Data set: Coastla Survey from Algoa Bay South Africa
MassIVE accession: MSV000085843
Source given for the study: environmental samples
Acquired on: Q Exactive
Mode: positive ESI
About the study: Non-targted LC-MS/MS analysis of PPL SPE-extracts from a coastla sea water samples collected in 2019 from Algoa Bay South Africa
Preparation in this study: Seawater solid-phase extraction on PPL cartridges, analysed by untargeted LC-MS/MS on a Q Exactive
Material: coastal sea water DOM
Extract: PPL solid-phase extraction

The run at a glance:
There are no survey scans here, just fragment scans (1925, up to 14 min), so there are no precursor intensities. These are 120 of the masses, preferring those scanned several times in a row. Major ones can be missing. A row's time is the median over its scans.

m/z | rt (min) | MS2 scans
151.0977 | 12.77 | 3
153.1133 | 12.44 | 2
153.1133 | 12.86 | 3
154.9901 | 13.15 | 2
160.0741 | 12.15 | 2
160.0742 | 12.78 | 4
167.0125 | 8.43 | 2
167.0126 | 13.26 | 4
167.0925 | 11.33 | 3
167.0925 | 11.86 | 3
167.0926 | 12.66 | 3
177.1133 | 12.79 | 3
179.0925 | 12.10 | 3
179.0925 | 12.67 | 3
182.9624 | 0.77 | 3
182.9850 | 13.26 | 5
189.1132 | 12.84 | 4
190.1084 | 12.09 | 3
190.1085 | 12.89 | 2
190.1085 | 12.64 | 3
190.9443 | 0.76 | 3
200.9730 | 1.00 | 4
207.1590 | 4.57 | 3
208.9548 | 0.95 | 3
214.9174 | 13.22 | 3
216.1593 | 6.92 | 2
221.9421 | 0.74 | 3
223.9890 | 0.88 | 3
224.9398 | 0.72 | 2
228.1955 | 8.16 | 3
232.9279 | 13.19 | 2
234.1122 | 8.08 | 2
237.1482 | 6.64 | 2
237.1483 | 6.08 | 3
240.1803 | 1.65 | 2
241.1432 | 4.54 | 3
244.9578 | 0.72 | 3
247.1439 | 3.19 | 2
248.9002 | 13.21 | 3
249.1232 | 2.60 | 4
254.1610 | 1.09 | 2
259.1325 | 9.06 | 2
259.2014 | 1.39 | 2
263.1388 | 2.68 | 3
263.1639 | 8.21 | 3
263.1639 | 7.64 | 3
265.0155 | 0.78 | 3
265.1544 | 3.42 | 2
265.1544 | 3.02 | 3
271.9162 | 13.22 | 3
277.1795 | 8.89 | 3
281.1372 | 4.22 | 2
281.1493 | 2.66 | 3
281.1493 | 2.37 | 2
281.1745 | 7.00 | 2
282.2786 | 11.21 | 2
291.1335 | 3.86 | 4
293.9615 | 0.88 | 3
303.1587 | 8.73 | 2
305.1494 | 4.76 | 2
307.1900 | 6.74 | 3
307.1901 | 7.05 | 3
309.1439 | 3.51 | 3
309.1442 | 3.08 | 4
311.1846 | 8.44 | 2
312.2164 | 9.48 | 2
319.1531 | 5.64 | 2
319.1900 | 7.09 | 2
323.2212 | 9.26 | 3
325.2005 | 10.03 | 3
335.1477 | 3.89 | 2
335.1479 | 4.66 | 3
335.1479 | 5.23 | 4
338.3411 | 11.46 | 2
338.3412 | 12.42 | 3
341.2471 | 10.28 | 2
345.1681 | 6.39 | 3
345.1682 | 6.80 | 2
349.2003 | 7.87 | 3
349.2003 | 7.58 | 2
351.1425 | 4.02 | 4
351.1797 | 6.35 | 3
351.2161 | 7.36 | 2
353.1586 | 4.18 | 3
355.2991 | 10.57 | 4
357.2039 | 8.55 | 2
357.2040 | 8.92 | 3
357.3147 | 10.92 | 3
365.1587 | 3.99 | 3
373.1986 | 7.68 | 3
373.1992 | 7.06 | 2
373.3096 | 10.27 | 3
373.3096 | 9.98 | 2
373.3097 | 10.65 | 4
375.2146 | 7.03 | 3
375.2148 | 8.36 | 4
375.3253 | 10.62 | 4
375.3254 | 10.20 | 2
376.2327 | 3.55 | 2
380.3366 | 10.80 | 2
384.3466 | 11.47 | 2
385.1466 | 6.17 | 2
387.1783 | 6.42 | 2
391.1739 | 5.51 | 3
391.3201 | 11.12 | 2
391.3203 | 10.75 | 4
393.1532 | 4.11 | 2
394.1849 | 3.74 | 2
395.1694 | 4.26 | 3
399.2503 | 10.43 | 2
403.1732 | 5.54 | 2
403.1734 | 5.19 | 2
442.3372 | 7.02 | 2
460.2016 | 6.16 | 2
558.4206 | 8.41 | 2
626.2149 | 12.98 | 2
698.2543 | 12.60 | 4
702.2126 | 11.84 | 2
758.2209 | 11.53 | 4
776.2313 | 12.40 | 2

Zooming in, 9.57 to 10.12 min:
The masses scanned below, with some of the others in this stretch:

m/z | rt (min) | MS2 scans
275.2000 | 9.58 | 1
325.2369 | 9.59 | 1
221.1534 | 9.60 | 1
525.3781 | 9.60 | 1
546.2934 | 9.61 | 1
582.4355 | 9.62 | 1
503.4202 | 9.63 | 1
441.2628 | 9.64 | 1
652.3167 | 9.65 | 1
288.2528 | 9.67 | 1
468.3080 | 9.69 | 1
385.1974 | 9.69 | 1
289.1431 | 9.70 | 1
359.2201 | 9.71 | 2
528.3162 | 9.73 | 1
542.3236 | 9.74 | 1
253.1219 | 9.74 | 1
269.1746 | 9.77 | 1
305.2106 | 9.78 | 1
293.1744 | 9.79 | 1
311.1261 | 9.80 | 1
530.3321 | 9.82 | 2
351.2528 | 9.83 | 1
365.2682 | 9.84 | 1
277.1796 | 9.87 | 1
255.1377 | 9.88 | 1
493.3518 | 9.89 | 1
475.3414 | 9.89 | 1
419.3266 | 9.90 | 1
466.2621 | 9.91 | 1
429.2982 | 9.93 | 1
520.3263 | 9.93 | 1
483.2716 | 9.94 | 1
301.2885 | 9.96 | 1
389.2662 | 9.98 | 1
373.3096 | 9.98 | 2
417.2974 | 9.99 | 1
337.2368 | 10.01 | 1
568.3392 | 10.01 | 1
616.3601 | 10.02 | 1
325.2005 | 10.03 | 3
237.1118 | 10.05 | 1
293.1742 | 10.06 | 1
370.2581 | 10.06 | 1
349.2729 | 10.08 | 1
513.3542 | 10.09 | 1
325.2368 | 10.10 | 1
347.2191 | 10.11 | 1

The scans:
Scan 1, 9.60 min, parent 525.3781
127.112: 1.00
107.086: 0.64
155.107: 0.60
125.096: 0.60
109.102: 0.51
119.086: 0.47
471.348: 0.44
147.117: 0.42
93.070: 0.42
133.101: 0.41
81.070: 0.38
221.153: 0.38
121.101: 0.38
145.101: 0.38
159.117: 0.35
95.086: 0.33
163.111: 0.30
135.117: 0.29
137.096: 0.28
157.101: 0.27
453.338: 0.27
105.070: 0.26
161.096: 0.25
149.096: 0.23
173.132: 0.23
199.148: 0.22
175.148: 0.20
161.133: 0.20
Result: Ion C30H53O7+, likely [M+H]+ of C30H52O7; structure open. Class: Prenol lipids.
Annotated peaks:
- 81.070 C6H9+
- 93.070 C7H9+
- 95.086 C7H11+
- 105.070 C8H9+
- 107.086 C8H11+
- 109.102 C8H13+
- 119.086 C9H11+
- 125.096 C8H13O+
- 127.112 C8H15O+
- 135.117 C10H15+
- 137.096 C9H13O+
- 147.117 C11H15+
- 149.096 C10H13O+
- 155.107 C9H15O2+
- 157.101 C12H13+
- 161.096 C11H13O+
- 161.133 C12H17+
- 163.111 C11H15O+
- 173.132 C13H17+
- 175.148 C13H19+
- 199.148 C15H19+
- 221.153 C14H21O2+
- 453.338 C30H45O3+
- 471.348 C30H47O4+ (loss of 3 H2O)

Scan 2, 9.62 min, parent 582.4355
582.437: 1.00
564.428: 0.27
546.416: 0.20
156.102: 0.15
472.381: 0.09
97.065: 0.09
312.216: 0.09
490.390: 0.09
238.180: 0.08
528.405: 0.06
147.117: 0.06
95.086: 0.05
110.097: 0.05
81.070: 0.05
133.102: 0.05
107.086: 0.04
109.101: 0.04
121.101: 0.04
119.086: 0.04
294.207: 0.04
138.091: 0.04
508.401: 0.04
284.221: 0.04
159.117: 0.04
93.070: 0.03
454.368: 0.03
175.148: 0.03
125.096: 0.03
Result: Composition C33H60NO7+; not identified further.
Annotated peaks:
- 81.070 C6H9+
- 93.070 C7H9+
- 95.086 C7H11+
- 97.065 C6H9O+
- 107.086 C8H11+
- 109.101 C8H13+
- 110.097 C7H12N+
- 119.086 C9H11+
- 125.096 C8H13O+
- 138.091 C8H12NO+
- 147.117 C11H15+
- 156.102 C8H14NO2+
- 175.148 C13H19+
- 238.180 C14H24NO2+
- 294.207 C17H28NO3+
- 454.368 C30H48NO2+
- 472.381 C30H50NO3+
- 490.390 C30H52NO4+ (loss of C3H8O3)
- 508.401 C30H54NO5+ (loss of C3H6O2)
- 528.405 C33H54NO4+ (loss of 3 H2O)
- 546.416 C33H56NO5+ (loss of 2 H2O)
- 564.428 C33H58NO6+ (loss of H2O)
- 582.437 C33H60NO7+ (precursor)

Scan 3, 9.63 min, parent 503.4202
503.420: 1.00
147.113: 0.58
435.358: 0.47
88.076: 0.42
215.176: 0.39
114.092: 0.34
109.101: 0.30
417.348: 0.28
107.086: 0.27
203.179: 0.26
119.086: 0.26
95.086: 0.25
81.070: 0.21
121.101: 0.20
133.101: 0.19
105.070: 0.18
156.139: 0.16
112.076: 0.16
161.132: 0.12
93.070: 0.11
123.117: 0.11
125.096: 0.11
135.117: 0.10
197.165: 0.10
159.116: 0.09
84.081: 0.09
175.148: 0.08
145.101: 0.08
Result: Best ion formula, uncertain: C31H55N2O3+.
Annotated peaks:
- 81.070 C6H9+
- 84.081 C5H10N+
- 88.076 C4H10NO+
- 93.070 C7H9+
- 95.086 C7H11+
- 105.070 C8H9+
- 107.086 C8H11+
- 109.101 C8H13+
- 112.076 C6H10NO+
- 114.092 C6H12NO+
- 119.086 C9H11+
- 123.117 C9H15+
- 125.096 C8H13O+
- 135.117 C10H15+
- 147.113 C6H15N2O2+
- 156.139 C9H18NO+
- 175.148 C13H19+
- 197.165 C11H21N2O+
- 203.179 C15H23+
- 215.176 C11H23N2O2+
- 417.348 C26H45N2O2+ (loss of C5H10O)
- 435.358 C26H47N2O3+ (loss of C5H8)
- 503.420 C31H55N2O3+ (precursor)

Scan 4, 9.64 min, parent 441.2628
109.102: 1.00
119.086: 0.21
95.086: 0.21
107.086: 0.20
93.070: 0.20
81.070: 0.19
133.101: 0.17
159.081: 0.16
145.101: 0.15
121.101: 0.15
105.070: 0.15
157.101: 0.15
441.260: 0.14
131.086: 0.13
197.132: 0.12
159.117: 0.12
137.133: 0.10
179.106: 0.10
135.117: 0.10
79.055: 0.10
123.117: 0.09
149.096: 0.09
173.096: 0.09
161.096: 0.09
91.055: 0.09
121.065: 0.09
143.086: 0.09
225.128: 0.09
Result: Best ion formula, uncertain: C27H37O5+.
Chance of each structure for C27H36O5 [M+H]+:
- COC(=O)C1(C)CCCC2(C)C1CCC13C=C(C(C)C)C(CC21)C1C(=O)C2OC2C(=O)C13, p=0.10
- COC1(C)C=C(C)C(C(C)=CC=CC=CC=CC2(C)C3OC(=O)C2(C)C(=O)C3C)OC1C, p=0.03
- something else, p=0.87
Annotated peaks:
- 79.055 C6H7+
- 81.070 C6H9+
- 91.055 C7H7+
- 93.070 C7H9+
- 95.086 C7H11+
- 105.070 C8H9+
- 107.086 C8H11+
- 109.102 C8H13+
- 119.086 C9H11+
- 121.065 C8H9O+
- 123.117 C9H15+
- 131.086 C10H11+
- 135.117 C10H15+
- 137.133 C10H17+
- 143.086 C11H11+
- 149.096 C10H13O+
- 157.101 C12H13+
- 159.081 C11H11O+
- 161.096 C11H13O+
- 173.096 C12H13O+
- 179.106 C11H15O2+
- 197.132 C15H17+
- 225.128 C16H17O+
- 441.260 C27H37O5+ (precursor)

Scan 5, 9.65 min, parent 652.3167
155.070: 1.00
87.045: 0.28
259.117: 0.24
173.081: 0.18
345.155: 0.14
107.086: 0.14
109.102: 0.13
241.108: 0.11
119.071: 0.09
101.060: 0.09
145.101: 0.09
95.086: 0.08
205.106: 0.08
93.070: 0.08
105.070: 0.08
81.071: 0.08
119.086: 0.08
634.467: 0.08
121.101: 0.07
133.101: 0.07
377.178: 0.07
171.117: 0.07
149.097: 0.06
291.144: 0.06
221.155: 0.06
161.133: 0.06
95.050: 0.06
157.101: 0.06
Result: Ion C29H50NO15+, likely [M+NH4]+ of C29H46O15; structure open. Class: Carboxylic acids and derivatives.
Annotated peaks:
- 81.071 C6H9+
- 87.045 C4H7O2+
- 93.070 C7H9+
- 95.050 C6H7O+
- 95.086 C7H11+
- 101.060 C5H9O2+
- 105.070 C8H9+
- 107.086 C8H11+
- 109.102 C8H13+
- 119.071 C5H11O3+
- 119.086 C9H11+
- 149.097 C10H13O+
- 155.070 C8H11O3+
- 157.101 C12H13+
- 161.133 C12H17+
- 171.117 C13H15+
- 173.081 C8H13O4+
- 221.155 C14H21O2+
- 241.108 C12H17O5+
- 259.117 C12H19O6+
- 291.144 C13H23O7+
- 345.155 C16H25O8+

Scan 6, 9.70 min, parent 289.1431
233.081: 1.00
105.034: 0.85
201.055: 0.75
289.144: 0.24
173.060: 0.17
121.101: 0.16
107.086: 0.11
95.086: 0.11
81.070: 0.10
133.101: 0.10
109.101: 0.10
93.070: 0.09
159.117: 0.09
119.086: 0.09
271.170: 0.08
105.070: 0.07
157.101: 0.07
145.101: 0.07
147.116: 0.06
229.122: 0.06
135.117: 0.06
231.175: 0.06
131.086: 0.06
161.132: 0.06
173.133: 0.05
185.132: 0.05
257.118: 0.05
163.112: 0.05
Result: Composition C17H21O4+; not identified further.
Annotated peaks:
- 81.070 C6H9+
- 93.070 C7H9+
- 95.086 C7H11+
- 105.034 C7H5O+
- 105.070 C8H9+
- 107.086 C8H11+
- 109.101 C8H13+
- 119.086 C9H11+
- 131.086 C10H11+
- 135.117 C10H15+
- 147.116 C11H15+
- 157.101 C12H13+
- 161.132 C12H17+
- 163.112 C11H15O+
- 173.060 C11H9O2+
- 173.133 C13H17+
- 185.132 C14H17+
- 201.055 C12H9O3+ (loss of C5H12O)
- 229.122 C15H17O2+ (loss of C2H4O2)
- 233.081 C13H13O4+ (loss of C4H8)
- 257.118 C16H17O3+ (loss of CH4O)
- 289.144 C17H21O4+ (precursor)

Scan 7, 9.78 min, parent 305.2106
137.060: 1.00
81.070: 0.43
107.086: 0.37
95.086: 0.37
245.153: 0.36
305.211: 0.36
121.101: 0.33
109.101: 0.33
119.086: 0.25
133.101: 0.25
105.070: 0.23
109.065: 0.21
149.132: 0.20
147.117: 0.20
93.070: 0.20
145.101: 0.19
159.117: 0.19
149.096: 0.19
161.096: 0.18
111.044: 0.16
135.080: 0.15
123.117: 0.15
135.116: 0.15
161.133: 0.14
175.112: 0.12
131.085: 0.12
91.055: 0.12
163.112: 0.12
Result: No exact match. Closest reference: Norethandrolone, CCC1(O)CCC2C3CCC4=CC(=O)CCC4C3CCC21C ([M+H]+ 303.2319), shifted by +1.9793 (+O -CH2). Ion C19H29O3+, neutral C19H28O3. The link is tentative.
Annotated peaks:
- 81.070 C6H9+
- 91.055 C7H7+
- 93.070 C7H9+
- 95.086 C7H11+
- 105.070 C8H9+
- 107.086 C8H11+
- 109.065 C7H9O+
- 109.101 C8H13+
- 111.044 C6H7O2+
- 119.086 C9H11+
- 123.117 C9H15+
- 131.085 C10H11+
- 135.116 C10H15+
- 137.060 C8H9O2+
- 147.117 C11H15+
- 149.096 C10H13O+
- 149.132 C11H17+
- 161.096 C11H13O+
- 161.133 C12H17+
- 163.112 C11H15O+
- 175.112 C12H15O+
- 305.211 C19H29O3+ (precursor)

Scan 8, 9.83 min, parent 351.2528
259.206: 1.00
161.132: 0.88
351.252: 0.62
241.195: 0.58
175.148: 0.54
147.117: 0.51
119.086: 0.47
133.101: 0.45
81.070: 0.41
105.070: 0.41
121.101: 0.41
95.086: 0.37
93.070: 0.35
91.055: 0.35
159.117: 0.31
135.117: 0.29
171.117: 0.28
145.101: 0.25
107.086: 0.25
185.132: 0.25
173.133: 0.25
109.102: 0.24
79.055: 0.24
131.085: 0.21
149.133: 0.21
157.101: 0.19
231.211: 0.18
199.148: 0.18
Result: Composition C21H35O4+; not identified further.
Annotated peaks:
- 79.055 C6H7+
- 81.070 C6H9+
- 91.055 C7H7+
- 93.070 C7H9+
- 95.086 C7H11+
- 105.070 C8H9+
- 107.086 C8H11+
- 109.102 C8H13+
- 119.086 C9H11+
- 131.085 C10H11+
- 135.117 C10H15+
- 147.117 C11H15+
- 149.133 C11H17+
- 157.101 C12H13+
- 161.132 C12H17+
- 171.117 C13H15+
- 173.133 C13H17+
- 175.148 C13H19+
- 185.132 C14H17+
- 231.211 C17H27+
- 241.195 C18H25+
- 259.206 C18H27O+ (loss of C3H8O3)
- 351.252 C21H35O4+ (precursor)

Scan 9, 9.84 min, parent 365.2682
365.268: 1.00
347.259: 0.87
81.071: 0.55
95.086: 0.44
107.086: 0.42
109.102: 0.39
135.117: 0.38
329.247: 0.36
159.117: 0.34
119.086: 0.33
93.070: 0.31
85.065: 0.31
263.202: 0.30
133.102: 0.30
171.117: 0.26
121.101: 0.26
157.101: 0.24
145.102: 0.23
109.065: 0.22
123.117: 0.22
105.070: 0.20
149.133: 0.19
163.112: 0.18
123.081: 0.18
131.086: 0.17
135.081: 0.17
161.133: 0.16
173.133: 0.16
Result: Composition C22H37O4+; not identified further.
Annotated peaks:
- 81.071 C6H9+
- 85.065 C5H9O+
- 93.070 C7H9+
- 95.086 C7H11+
- 105.070 C8H9+
- 107.086 C8H11+
- 109.065 C7H9O+
- 109.102 C8H13+
- 119.086 C9H11+
- 123.081 C8H11O+
- 123.117 C9H15+
- 131.086 C10H11+
- 135.117 C10H15+
- 149.133 C11H17+
- 157.101 C12H13+
- 161.133 C12H17+
- 163.112 C11H15O+
- 171.117 C13H15+
- 173.133 C13H17+
- 263.202 C17H27O2+
- 329.247 C22H33O2+ (loss of 2 H2O)
- 347.259 C22H35O3+ (loss of H2O)
- 365.268 C22H37O4+ (precursor)

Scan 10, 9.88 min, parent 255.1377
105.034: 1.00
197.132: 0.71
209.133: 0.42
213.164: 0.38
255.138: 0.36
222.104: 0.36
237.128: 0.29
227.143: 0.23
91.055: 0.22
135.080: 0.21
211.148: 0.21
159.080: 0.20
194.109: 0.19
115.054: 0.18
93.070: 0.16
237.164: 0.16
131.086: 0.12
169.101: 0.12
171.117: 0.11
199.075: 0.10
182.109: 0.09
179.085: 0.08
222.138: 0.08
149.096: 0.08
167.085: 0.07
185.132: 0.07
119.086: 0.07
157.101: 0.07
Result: Composition C17H19O2+; not identified further.
Annotated peaks:
- 91.055 C7H7+
- 93.070 C7H9+
- 105.034 C7H5O+
- 115.054 C9H7+
- 119.086 C9H11+
- 131.086 C10H11+
- 149.096 C10H13O+
- 157.101 C12H13+ (loss of C5H6O2)
- 159.080 C11H11O+ (loss of C6H8O)
- 167.085 C13H11+ (loss of C4H8O2)
- 169.101 C13H13+ (loss of C4H6O2)
- 171.117 C13H15+ (loss of C4H4O2)
- 179.085 C14H11+ (loss of C3H8O2)
- 185.132 C14H17+ (loss of C3H2O2)
- 194.109 C15H14+•
- 197.132 C15H17+ (loss of C2H2O2)
- 199.075 C13H11O2+ (loss of C4H8)
- 209.133 C16H17+ (loss of CH2O2)
- 211.148 C16H19+ (loss of CO2)
- 222.104 C16H14O+•
- 227.143 C16H19O+ (loss of CO)
- 237.128 C17H17O+ (loss of H2O)
- 255.138 C17H19O2+ (precursor)

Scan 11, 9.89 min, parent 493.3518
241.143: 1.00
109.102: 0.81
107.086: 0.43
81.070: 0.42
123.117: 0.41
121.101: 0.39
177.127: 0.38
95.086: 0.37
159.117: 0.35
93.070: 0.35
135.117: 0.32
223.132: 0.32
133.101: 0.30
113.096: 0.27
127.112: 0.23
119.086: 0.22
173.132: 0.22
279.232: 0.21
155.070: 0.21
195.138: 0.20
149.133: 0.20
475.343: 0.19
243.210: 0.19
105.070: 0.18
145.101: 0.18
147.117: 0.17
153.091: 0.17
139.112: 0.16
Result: Composition C29H49O6+; not identified further.
Annotated peaks:
- 81.070 C6H9+
- 93.070 C7H9+
- 95.086 C7H11+
- 105.070 C8H9+
- 107.086 C8H11+
- 109.102 C8H13+
- 113.096 C7H13O+
- 119.086 C9H11+
- 123.117 C9H15+
- 127.112 C8H15O+
- 135.117 C10H15+
- 139.112 C9H15O+
- 147.117 C11H15+
- 149.133 C11H17+
- 153.091 C9H13O2+
- 155.070 C8H11O3+
- 173.132 C13H17+
- 177.127 C12H17O+
- 195.138 C12H19O2+
- 241.143 C13H21O4+
- 279.232 C18H31O2+
- 475.343 C29H47O5+ (loss of H2O)

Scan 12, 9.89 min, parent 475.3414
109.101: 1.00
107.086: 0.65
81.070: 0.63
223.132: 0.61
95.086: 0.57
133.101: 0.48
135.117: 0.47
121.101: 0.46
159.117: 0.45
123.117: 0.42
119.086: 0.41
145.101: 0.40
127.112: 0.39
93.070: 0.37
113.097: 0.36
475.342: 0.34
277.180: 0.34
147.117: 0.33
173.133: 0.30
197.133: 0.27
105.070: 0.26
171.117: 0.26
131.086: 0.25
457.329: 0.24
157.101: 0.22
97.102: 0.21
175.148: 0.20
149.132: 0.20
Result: Composition C29H47O5+; not identified further.
Annotated peaks:
- 81.070 C6H9+
- 93.070 C7H9+
- 95.086 C7H11+
- 97.102 C7H13+
- 105.070 C8H9+
- 107.086 C8H11+
- 109.101 C8H13+
- 113.097 C7H13O+
- 119.086 C9H11+
- 123.117 C9H15+
- 127.112 C8H15O+
- 131.086 C10H11+
- 135.117 C10H15+
- 147.117 C11H15+
- 149.132 C11H17+
- 157.101 C12H13+
- 171.117 C13H15+
- 173.133 C13H17+
- 175.148 C13H19+
- 197.133 C15H17+
- 277.180 C17H25O3+
- 475.342 C29H47O5+ (precursor)

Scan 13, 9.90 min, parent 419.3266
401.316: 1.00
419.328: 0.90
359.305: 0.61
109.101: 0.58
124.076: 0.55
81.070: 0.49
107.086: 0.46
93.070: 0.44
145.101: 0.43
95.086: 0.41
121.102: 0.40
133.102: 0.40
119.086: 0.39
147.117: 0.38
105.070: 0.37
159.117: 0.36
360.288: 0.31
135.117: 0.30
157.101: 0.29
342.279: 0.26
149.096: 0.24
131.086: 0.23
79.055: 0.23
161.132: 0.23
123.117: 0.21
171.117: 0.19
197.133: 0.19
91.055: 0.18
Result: Best ion formula, uncertain: C25H43N2O3+.
Chance of each structure for C25H42N2O3 [M+H]+:
- CC(C=NOCCN)=CC1CCC2(O)C3CCC4CC(O)CCC4(C)C3CCC12C, p=0.14
- something else, p=0.86
Annotated peaks:
- 79.055 C6H7+
- 81.070 C6H9+
- 91.055 C7H7+
- 93.070 C7H9+
- 95.086 C7H11+
- 105.070 C8H9+
- 107.086 C8H11+
- 109.101 C8H13+
- 119.086 C9H11+
- 123.117 C9H15+
- 124.076 C7H10NO+
- 131.086 C10H11+
- 135.117 C10H15+
- 147.117 C11H15+
- 149.096 C10H13O+
- 157.101 C12H13+
- 161.132 C12H17+
- 171.117 C13H15+
- 197.133 C15H17+
- 342.279 C23H36NO+ (loss of C2H7NO2)
- 359.305 C23H39N2O+ (loss of C2H4O2)
- 401.316 C25H41N2O2+ (loss of H2O)
- 419.328 C25H43N2O3+ (precursor)

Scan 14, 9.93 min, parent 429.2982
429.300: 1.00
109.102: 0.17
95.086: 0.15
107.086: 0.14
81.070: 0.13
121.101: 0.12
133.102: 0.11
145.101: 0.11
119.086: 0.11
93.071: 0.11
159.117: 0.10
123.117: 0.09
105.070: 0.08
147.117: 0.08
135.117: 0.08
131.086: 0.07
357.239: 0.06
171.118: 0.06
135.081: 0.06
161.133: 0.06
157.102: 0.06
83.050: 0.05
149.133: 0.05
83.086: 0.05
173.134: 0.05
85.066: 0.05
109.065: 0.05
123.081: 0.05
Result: Composition C27H41O4+; not identified further.
Annotated peaks:
- 81.070 C6H9+
- 83.050 C5H7O+
- 83.086 C6H11+
- 85.066 C5H9O+
- 93.071 C7H9+
- 95.086 C7H11+
- 105.070 C8H9+
- 107.086 C8H11+
- 109.065 C7H9O+
- 109.102 C8H13+
- 119.086 C9H11+
- 123.081 C8H11O+
- 123.117 C9H15+
- 131.086 C10H11+
- 135.117 C10H15+
- 147.117 C11H15+
- 149.133 C11H17+
- 157.102 C12H13+
- 161.133 C12H17+
- 171.118 C13H15+
- 429.300 C27H41O4+ (precursor)

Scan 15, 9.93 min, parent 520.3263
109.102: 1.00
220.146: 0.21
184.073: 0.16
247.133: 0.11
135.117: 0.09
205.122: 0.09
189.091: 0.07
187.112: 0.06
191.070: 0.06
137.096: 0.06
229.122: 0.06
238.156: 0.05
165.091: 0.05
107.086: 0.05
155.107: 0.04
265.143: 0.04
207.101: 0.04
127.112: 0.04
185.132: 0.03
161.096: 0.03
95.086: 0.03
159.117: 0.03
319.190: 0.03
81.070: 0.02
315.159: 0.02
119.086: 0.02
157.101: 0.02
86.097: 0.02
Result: Best ion formula, uncertain: C29H46NO7+.
Annotated peaks:
- 107.086 C8H11+
- 109.102 C8H13+
- 135.117 C10H15+
- 137.096 C9H13O+
- 155.107 C9H15O2+
- 165.091 C10H13O2+
- 187.112 C13H15O+
- 189.091 C12H13O2+
- 191.070 C11H11O3+
- 205.122 C13H17O2+
- 220.146 C14H20O2+•
- 229.122 C15H17O2+
- 247.133 C15H19O3+
- 265.143 C15H21O4+

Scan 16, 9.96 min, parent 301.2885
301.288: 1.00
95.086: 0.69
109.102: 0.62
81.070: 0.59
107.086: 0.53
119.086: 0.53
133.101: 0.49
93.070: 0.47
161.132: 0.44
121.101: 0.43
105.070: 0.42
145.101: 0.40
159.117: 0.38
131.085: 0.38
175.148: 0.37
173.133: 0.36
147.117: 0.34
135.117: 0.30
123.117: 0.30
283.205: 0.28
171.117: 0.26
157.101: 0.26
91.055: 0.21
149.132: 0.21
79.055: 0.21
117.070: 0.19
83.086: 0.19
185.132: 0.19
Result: Best ion formula, uncertain: C22H37+.
Annotated peaks:
- 79.055 C6H7+
- 81.070 C6H9+
- 83.086 C6H11+
- 91.055 C7H7+
- 93.070 C7H9+
- 95.086 C7H11+
- 105.070 C8H9+
- 107.086 C8H11+
- 109.102 C8H13+
- 117.070 C9H9+
- 119.086 C9H11+
- 123.117 C9H15+
- 131.085 C10H11+
- 135.117 C10H15+
- 147.117 C11H15+
- 149.132 C11H17+
- 161.132 C12H17+
- 173.133 C13H17+
- 175.148 C13H19+
- 301.288 C22H37+ (precursor)

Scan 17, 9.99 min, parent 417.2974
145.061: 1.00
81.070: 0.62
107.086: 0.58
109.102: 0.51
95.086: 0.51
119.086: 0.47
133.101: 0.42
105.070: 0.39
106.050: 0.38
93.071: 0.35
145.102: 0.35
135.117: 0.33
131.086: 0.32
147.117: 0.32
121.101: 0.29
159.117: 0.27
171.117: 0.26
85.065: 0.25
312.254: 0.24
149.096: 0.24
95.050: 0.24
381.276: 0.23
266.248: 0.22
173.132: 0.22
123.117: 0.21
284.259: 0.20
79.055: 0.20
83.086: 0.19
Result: Losses from the precursor: 2 H2O to 381.276. Small ions: 173.132 C13H17+, 171.117 C13H15+, 149.096 C10H13O+, 147.117 C11H15+, 145.061 C5H9N2O3+, 135.117 C10H15+, 131.086 C10H11+, 123.117 C9H15+, 119.086 C9H11+, 109.102 C8H13+, 107.086 C8H11+, 106.050 C3H8NO3+, 105.070 C8H9+, 95.086 C7H11+, 95.050 C6H7O+, 93.071 C7H9+, 85.065 C5H9O+, 83.086 C6H11+, 81.070 C6H9+, 79.055 C6H7+. No formula scored well. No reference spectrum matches.

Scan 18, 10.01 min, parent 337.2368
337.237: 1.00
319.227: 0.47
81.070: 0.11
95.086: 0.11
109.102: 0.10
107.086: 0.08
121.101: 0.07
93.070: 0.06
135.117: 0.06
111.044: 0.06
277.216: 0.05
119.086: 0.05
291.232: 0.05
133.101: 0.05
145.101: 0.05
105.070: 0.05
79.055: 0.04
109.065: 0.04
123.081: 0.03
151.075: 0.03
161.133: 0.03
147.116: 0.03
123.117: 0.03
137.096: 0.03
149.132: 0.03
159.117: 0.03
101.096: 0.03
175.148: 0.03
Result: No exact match. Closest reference: FA 18:2;O3 ([M+H-2H2O]+ 293.2111), shifted by +44.0262 (+C2H4O). That gives C20H33O4+. Treat the relationship as a lead only.
Annotated peaks:
- 79.055 C6H7+
- 81.070 C6H9+
- 93.070 C7H9+
- 95.086 C7H11+
- 105.070 C8H9+
- 107.086 C8H11+
- 109.065 C7H9O+
- 109.102 C8H13+
- 119.086 C9H11+
- 123.081 C8H11O+
- 123.117 C9H15+
- 135.117 C10H15+
- 137.096 C9H13O+
- 147.116 C11H15+
- 149.132 C11H17+
- 151.075 C9H11O2+
- 161.133 C12H17+
- 291.232 C19H31O2+ (loss of CH2O2)
- 319.227 C20H31O3+ (loss of H2O)
- 337.237 C20H33O4+ (precursor)

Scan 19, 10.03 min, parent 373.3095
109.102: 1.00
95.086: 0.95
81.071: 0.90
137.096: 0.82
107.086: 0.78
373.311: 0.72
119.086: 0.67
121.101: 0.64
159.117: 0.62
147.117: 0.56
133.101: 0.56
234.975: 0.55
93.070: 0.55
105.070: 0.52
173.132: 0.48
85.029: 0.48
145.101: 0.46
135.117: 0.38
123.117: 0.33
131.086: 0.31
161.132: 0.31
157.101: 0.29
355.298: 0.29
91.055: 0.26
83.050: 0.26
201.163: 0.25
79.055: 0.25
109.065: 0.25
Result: Composition C25H41O2+; not identified further.
Annotated peaks:
- 79.055 C6H7+
- 81.071 C6H9+
- 83.050 C5H7O+
- 85.029 C4H5O2+
- 91.055 C7H7+
- 93.070 C7H9+
- 95.086 C7H11+
- 105.070 C8H9+
- 107.086 C8H11+
- 109.065 C7H9O+
- 109.102 C8H13+
- 119.086 C9H11+
- 123.117 C9H15+
- 131.086 C10H11+
- 135.117 C10H15+
- 137.096 C9H13O+
- 147.117 C11H15+
- 157.101 C12H13+
- 161.132 C12H17+
- 173.132 C13H17+
- 201.163 C15H21+
- 373.311 C25H41O2+ (precursor)

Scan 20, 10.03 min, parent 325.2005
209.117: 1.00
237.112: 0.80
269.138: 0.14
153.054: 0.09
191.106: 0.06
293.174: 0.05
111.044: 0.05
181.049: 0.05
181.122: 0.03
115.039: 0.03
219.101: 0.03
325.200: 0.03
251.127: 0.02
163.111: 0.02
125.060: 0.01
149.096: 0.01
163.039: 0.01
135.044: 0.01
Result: Ion C18H29O5+, likely [M+H]+ of C18H28O5; structure open.
Annotated peaks:
- 111.044 C6H7O2+
- 153.054 C8H9O3+
- 181.049 C9H9O4+
- 191.106 C12H15O2+
- 209.117 C12H17O3+
- 237.112 C13H17O4+ (loss of C5H12O)
- 325.200 C18H29O5+ (precursor)

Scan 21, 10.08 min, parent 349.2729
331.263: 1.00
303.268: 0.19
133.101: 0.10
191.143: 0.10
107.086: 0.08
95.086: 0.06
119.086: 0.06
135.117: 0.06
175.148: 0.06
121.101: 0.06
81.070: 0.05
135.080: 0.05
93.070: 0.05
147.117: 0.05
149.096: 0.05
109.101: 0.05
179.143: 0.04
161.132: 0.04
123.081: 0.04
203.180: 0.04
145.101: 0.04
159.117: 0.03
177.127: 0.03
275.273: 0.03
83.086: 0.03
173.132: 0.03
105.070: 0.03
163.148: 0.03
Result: Composition C22H37O3+; not identified further.
Chance of each structure for C22H36O3 [M+H]+:
- CC=Cc1oc(CCCCCCCCCCCCC(=O)O)c(C)c1C (in silico), p=0.06
- CCCC=Cc1oc(CCCCCCCCCCC(=O)O)c(C)c1C, p=0.06
- something else, p=0.88
Annotated peaks:
- 81.070 C6H9+
- 93.070 C7H9+
- 95.086 C7H11+
- 107.086 C8H11+
- 109.101 C8H13+
- 119.086 C9H11+
- 135.117 C10H15+
- 147.117 C11H15+
- 149.096 C10H13O+
- 161.132 C12H17+
- 175.148 C13H19+
- 179.143 C12H19O+
- 191.143 C13H19O+
- 303.268 C21H35O+ (loss of CH2O2)
- 331.263 C22H35O2+ (loss of H2O)

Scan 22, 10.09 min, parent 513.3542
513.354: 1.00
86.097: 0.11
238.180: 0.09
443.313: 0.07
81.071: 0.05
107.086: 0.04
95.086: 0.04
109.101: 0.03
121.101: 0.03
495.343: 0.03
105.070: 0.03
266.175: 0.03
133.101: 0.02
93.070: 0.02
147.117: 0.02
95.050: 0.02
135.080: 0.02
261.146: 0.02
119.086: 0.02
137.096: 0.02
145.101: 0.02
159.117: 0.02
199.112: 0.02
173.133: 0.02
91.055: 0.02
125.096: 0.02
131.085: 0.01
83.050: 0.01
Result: Small ions: 173.133 C13H17+, 147.117 C11H15+, 137.096 C9H13O+, 125.096 C8H13O+, 119.086 C9H11+, 109.101 C8H13+, 107.086 C8H11+, 105.070 C8H9+, 95.086 C7H11+, 95.050 C6H7O+, 93.070 C7H9+, 91.055 C7H7+, 86.097 C5H12N+, 83.050 C5H7O+. Often a marker: 86.097 (leucine or isoleucine immonium); isomers are possible. Ranked ion formulas (unconfirmed): C27H49N2O7+, score 0.25. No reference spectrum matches.

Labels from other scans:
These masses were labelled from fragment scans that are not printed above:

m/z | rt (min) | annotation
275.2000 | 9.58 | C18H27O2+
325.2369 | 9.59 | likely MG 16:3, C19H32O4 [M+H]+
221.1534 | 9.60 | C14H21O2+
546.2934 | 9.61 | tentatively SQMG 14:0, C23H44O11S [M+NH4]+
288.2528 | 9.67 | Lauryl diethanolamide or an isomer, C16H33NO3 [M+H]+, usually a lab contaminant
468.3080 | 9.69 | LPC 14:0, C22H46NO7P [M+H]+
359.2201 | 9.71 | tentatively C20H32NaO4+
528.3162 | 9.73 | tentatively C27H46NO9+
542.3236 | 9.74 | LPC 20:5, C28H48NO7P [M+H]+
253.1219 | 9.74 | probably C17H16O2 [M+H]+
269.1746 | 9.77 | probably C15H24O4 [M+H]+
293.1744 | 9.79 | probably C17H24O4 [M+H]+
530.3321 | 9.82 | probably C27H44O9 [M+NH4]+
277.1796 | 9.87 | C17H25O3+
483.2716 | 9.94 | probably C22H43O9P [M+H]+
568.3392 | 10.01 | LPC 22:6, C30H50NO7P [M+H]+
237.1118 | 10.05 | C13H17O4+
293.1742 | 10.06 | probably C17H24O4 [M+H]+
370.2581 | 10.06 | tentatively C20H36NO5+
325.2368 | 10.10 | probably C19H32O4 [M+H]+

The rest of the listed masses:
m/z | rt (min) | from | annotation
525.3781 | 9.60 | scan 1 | probably C30H52O7 [M+H]+
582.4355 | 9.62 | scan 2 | C33H60NO7+
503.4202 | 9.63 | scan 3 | tentatively C31H55N2O3+
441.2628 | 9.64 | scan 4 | tentatively C27H37O5+
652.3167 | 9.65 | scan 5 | probably C29H46O15 [M+NH4]+
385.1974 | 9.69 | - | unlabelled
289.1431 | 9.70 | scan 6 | C17H21O4+
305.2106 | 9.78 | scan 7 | probably C19H28O3 [M+H]+
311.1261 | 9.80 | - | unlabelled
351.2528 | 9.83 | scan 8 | C21H35O4+
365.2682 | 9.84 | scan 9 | C22H37O4+
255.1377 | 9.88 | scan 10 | C17H19O2+
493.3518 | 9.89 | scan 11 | C29H49O6+
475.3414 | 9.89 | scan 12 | C29H47O5+
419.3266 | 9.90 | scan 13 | tentatively C25H43N2O3+
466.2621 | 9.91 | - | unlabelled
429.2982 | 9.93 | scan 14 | C27H41O4+
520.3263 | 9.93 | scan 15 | tentatively C29H46NO7+
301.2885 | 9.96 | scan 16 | tentatively C22H37+
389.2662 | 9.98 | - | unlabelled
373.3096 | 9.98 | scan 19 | C25H41O2+
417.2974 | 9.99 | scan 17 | unlabelled
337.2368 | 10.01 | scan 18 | C20H33O4+
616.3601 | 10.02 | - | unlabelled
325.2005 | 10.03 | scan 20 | probably C18H28O5 [M+H]+
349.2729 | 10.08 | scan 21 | C22H37O3+
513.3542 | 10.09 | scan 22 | unlabelled
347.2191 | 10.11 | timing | probably [M+Na]+ of the molecule that gives 325.2368 (C19H32O4)

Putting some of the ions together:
- At 10.10 min, 2 masses probably come from one molecule, C19H32O4: 325.2368 [M+H]+ and 347.2191 [M+Na]+.